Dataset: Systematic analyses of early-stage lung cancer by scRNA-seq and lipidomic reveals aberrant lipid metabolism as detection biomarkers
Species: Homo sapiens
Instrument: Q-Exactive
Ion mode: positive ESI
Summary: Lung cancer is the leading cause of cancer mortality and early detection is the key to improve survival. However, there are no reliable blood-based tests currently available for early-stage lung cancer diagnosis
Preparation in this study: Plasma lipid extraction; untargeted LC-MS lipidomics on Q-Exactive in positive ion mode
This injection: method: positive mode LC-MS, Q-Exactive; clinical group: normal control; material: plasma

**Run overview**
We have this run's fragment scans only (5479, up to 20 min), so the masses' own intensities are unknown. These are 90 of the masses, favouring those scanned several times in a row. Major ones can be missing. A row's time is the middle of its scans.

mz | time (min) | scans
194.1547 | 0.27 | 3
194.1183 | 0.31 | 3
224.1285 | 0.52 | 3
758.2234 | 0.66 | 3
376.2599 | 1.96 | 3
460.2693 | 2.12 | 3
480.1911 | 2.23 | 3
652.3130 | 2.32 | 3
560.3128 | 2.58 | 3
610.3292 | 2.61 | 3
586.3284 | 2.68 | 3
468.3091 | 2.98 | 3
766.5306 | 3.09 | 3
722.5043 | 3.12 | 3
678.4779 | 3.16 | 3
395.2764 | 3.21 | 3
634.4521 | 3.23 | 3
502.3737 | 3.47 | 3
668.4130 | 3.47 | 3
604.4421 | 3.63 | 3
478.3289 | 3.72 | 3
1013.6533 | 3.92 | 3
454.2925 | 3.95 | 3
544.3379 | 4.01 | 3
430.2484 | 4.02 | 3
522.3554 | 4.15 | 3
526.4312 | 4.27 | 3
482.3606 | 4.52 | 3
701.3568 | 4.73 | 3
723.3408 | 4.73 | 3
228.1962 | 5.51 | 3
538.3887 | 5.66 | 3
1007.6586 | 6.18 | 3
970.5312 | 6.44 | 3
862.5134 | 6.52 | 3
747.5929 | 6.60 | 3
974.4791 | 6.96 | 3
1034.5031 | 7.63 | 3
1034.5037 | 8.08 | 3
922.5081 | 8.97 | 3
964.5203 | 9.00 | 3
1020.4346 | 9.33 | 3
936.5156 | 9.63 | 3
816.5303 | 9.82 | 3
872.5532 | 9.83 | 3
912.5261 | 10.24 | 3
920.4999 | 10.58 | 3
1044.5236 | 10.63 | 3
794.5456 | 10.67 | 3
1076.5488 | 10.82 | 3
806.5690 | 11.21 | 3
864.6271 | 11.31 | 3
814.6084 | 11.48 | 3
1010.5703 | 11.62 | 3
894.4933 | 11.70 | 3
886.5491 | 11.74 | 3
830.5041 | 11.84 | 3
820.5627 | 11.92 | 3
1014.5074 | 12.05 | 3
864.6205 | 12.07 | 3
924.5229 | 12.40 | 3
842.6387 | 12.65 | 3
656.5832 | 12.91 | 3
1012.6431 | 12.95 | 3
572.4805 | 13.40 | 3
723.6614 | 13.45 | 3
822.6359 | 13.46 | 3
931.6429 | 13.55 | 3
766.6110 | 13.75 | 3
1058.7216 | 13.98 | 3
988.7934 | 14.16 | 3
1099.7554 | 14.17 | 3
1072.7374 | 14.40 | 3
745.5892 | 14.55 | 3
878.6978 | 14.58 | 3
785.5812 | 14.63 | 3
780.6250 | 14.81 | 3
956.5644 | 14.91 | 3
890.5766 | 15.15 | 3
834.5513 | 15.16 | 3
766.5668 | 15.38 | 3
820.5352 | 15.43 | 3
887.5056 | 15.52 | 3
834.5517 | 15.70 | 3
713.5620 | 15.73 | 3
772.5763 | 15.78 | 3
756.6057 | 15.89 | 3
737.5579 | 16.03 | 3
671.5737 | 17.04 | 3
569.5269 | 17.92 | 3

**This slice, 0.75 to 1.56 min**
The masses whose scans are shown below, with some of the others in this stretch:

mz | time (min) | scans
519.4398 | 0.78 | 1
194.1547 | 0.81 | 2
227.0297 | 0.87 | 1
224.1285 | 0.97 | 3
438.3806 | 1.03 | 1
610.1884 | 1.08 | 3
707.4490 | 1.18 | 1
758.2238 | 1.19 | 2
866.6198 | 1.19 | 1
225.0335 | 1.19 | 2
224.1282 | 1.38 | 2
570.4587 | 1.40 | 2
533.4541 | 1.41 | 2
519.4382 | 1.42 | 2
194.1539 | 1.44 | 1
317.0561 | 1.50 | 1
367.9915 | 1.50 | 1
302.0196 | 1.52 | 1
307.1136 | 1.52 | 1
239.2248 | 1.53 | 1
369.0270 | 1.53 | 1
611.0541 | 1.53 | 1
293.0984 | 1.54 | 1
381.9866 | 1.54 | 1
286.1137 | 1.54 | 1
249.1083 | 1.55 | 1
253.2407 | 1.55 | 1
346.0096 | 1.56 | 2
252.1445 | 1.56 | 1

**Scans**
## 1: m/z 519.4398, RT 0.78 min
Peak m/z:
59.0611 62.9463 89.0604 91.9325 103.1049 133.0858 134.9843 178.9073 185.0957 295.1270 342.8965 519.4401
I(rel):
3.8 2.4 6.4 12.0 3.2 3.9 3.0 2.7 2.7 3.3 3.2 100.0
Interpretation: Composition C31H60NaO4+; not identified further. This ion alone may not settle the call.

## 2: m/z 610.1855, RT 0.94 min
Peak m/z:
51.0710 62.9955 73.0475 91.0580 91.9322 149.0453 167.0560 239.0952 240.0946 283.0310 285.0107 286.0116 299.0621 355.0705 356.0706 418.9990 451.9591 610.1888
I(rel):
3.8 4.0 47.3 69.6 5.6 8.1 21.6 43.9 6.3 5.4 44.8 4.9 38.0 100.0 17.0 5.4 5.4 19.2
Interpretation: Reads as siloxane background ion.

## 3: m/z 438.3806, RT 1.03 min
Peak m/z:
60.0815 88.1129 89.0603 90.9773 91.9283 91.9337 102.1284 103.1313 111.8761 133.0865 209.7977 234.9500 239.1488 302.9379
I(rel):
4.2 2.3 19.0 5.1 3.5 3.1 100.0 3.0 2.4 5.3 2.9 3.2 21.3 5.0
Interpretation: Tentative composition C23H52NO6+. Likely class: Organooxygen compounds.

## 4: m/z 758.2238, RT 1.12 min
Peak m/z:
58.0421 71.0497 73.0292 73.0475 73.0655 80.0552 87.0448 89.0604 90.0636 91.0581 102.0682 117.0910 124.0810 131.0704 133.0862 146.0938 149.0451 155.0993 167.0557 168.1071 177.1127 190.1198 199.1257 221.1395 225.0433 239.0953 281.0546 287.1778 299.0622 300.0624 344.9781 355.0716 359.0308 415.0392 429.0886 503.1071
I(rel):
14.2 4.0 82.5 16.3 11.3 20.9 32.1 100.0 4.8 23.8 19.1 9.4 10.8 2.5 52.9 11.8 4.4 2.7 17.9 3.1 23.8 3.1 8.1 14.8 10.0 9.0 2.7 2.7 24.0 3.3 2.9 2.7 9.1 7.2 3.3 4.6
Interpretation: Reads as siloxane background ion. A better scan would help confirm this.

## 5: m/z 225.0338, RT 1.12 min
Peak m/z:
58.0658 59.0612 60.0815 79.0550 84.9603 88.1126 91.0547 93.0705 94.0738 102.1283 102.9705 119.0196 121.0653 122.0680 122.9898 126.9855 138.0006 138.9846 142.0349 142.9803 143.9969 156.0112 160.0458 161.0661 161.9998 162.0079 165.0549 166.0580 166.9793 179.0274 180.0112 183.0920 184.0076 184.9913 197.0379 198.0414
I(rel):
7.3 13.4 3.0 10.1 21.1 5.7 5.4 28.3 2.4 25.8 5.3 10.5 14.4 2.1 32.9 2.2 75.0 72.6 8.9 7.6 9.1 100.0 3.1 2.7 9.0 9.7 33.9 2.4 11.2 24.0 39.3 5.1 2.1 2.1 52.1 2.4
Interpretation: Small ions: 93.0705 C7H9+, 91.0547 C7H7+, 79.0550 C6H7+. Ranked ion formulas (unconfirmed): C9H9N2O3S+, score 0.79. The first would be C9H8N2O3S as [M+H]+.

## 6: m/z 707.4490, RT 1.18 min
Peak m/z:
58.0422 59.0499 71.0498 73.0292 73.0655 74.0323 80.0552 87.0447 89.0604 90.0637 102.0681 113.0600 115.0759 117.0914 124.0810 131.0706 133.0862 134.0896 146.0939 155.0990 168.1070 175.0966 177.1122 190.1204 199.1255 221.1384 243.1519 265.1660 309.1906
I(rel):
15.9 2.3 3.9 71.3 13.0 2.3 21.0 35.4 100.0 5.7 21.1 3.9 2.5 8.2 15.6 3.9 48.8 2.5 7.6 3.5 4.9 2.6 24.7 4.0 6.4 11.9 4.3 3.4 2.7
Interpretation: Small ions: 89.0604 C4H9O2+, 87.0447 C4H7O2+, 73.0292 C3H5O2+. Often a marker: 89.0604 (polyethylene glycol unit); isomers are possible.

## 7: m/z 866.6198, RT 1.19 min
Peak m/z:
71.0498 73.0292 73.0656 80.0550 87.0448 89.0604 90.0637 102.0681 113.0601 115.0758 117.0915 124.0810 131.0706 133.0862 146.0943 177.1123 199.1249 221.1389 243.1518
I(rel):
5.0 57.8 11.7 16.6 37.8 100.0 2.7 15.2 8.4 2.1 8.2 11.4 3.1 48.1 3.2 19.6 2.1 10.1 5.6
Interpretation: Small ions: 89.0604 C4H9O2+, 87.0448 C4H7O2+, 73.0656 C4H9O+, 73.0292 C3H5O2+. Often a marker: 89.0604 (polyethylene glycol unit); isomers are possible.

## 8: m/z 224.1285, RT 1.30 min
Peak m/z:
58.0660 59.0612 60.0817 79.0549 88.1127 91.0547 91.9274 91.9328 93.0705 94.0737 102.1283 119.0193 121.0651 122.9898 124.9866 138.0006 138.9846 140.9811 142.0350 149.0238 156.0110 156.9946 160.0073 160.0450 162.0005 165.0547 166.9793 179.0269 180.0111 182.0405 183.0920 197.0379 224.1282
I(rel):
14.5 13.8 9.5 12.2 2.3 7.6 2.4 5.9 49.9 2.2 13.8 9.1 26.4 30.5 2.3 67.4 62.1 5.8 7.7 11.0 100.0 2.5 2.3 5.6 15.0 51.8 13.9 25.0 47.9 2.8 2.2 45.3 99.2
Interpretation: Losses from the precursor: C3H9N to 165.0547. Tentative composition C12H18NO3+. Much of the strong signal is not assigned to this ion.

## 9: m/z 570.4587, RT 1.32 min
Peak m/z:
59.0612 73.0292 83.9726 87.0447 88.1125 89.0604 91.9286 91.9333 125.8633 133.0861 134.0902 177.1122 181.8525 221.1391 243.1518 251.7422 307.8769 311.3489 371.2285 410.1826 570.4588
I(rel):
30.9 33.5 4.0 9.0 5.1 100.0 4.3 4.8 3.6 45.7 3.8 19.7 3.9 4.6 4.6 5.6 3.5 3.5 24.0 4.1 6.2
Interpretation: Tentative composition C29H64NO9+.
Structure candidates for C29H60O9 [M+NH4]+, most likely first:
  17% CCCCCCCCCCCC(C)OCCOCCOCCOCCOCCOCCOCCOCCO
  15% CCCCCCCCCCCCCOCCOCCOCCOCCOCCOCCOCCOCCO
  68% something else

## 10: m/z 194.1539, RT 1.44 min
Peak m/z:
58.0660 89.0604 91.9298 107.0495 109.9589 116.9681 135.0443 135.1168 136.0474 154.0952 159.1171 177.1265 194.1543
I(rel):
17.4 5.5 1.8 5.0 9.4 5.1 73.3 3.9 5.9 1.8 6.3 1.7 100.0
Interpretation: Tentative composition C12H20NO+. A better scan would help confirm this.

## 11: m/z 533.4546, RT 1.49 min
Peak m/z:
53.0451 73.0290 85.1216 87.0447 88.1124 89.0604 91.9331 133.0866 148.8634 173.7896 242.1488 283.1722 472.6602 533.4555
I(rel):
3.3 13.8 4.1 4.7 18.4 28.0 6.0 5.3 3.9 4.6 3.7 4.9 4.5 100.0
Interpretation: Tentative composition C29H61N2O6+. This ion alone may not settle the call.

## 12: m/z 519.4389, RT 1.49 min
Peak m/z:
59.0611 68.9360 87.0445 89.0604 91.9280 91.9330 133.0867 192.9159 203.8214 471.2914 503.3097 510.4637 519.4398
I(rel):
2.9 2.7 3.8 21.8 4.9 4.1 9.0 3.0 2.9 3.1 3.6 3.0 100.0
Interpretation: Likely formula C31H60O4 ([M+Na]+, ion C31H60NaO4+). This ion alone may not settle the call.

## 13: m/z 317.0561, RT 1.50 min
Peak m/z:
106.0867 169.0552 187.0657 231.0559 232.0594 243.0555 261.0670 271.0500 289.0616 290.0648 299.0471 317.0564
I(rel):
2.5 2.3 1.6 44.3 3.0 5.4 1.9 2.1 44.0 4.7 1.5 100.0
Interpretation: Losses from the precursor: CO to 289.0616, C2H2O3 to 243.0555, C3H2O3 to 231.0559. Small ions: 106.0867 C4H12NO2+. Ranked ion formulas (unconfirmed): C9H19O8P2+, score 0.44; C10H13N4O6S+, score 0.27.

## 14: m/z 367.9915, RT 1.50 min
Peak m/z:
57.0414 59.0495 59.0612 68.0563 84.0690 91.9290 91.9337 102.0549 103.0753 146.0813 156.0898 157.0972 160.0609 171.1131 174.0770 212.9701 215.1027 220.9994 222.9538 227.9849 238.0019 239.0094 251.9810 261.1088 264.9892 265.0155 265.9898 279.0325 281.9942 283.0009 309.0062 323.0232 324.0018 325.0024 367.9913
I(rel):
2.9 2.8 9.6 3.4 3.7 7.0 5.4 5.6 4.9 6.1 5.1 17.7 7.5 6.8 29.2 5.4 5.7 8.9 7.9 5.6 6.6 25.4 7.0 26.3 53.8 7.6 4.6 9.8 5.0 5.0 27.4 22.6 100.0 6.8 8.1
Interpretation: Reads as metal adduct ion. A better scan would help confirm this.

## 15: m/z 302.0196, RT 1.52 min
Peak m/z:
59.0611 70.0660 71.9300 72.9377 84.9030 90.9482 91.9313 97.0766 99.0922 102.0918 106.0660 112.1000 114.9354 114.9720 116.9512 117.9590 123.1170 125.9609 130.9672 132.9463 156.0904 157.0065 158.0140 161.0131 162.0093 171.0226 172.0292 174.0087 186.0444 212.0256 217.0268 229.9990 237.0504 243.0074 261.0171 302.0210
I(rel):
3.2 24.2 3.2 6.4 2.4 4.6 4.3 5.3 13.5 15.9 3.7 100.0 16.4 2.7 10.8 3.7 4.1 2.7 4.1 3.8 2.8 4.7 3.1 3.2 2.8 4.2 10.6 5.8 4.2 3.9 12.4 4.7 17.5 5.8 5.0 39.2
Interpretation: Small ions: 99.0922 C5H11N2+, 97.0766 C5H9N2+, 70.0660 C4H8N+. Often a marker: 70.0660 (proline immonium); isomers are possible.

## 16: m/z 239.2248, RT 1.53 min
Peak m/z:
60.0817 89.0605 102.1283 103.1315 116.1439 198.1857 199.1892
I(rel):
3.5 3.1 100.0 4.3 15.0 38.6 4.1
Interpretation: Small ions: 116.1439 C7H18N+, 102.1283 C6H16N+. Ranked ion formulas (unconfirmed): C13H27N4+, score 0.10.

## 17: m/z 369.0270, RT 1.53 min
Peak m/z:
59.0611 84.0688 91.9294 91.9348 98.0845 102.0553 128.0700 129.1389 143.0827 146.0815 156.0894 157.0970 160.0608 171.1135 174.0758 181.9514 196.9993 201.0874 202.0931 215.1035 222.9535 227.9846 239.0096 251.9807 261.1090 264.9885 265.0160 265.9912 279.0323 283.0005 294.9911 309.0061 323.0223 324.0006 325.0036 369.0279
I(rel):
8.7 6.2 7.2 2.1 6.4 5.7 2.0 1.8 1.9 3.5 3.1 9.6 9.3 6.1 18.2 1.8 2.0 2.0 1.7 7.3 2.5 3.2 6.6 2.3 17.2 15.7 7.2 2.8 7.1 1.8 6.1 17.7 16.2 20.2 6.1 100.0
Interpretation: Losses from the precursor: CH2O2 to 323.0223, C2H4O2 to 309.0061. Small ions: 146.0815 C6H12NO3+, 129.1389 C7H17N2+, 102.0553 C4H8NO2+, 59.0611 C2H7N2+.

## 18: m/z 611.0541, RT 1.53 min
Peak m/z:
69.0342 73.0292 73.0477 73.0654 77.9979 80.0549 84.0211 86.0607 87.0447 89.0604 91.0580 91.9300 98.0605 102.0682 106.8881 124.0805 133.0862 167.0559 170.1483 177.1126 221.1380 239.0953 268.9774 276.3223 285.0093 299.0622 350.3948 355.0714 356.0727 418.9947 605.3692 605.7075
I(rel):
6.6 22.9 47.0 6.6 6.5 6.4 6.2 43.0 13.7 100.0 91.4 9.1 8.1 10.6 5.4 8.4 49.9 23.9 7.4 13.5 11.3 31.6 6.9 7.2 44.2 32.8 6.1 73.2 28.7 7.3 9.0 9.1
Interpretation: Small ions: 89.0604 C4H9O2+, 87.0447 C4H7O2+, 86.0607 C4H8NO+, 73.0292 C3H5O2+. Often a marker: 89.0604 (polyethylene glycol unit); isomers are possible.

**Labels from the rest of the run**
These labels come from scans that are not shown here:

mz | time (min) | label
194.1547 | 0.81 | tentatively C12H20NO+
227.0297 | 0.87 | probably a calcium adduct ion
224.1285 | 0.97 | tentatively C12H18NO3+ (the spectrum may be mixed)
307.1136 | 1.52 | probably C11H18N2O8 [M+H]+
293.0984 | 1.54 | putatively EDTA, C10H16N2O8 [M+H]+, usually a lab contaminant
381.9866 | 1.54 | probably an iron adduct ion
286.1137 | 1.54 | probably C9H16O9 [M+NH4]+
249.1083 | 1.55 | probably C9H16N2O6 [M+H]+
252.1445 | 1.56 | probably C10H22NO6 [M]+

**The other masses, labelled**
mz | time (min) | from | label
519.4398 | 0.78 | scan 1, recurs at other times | probably C31H60NaO4+ (perhaps background, or a peak's tail)
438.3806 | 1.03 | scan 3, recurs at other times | tentatively C23H52NO6+ (perhaps background, or a peak's tail)
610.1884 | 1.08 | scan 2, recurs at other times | probably a siloxane background ion (perhaps background, or a peak's tail)
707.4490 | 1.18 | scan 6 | unassigned
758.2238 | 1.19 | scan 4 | probably a siloxane background ion
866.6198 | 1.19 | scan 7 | unassigned
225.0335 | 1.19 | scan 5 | unassigned
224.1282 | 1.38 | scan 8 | tentatively C12H18NO3+ (the spectrum may be mixed)
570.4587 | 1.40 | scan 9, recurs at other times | tentatively C29H64NO9+ (perhaps background, or a peak's tail)
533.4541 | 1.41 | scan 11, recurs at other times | tentatively C29H61N2O6+ (perhaps background, or a peak's tail)
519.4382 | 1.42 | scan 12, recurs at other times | probably C31H60O4 [M+Na]+ (perhaps background, or a peak's tail)
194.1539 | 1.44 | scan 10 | tentatively C12H20NO+
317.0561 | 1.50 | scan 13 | unassigned
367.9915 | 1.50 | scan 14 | probably a metal adduct ion
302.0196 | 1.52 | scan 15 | unassigned
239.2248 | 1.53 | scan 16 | unassigned
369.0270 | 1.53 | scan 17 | unassigned
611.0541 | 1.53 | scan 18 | unassigned
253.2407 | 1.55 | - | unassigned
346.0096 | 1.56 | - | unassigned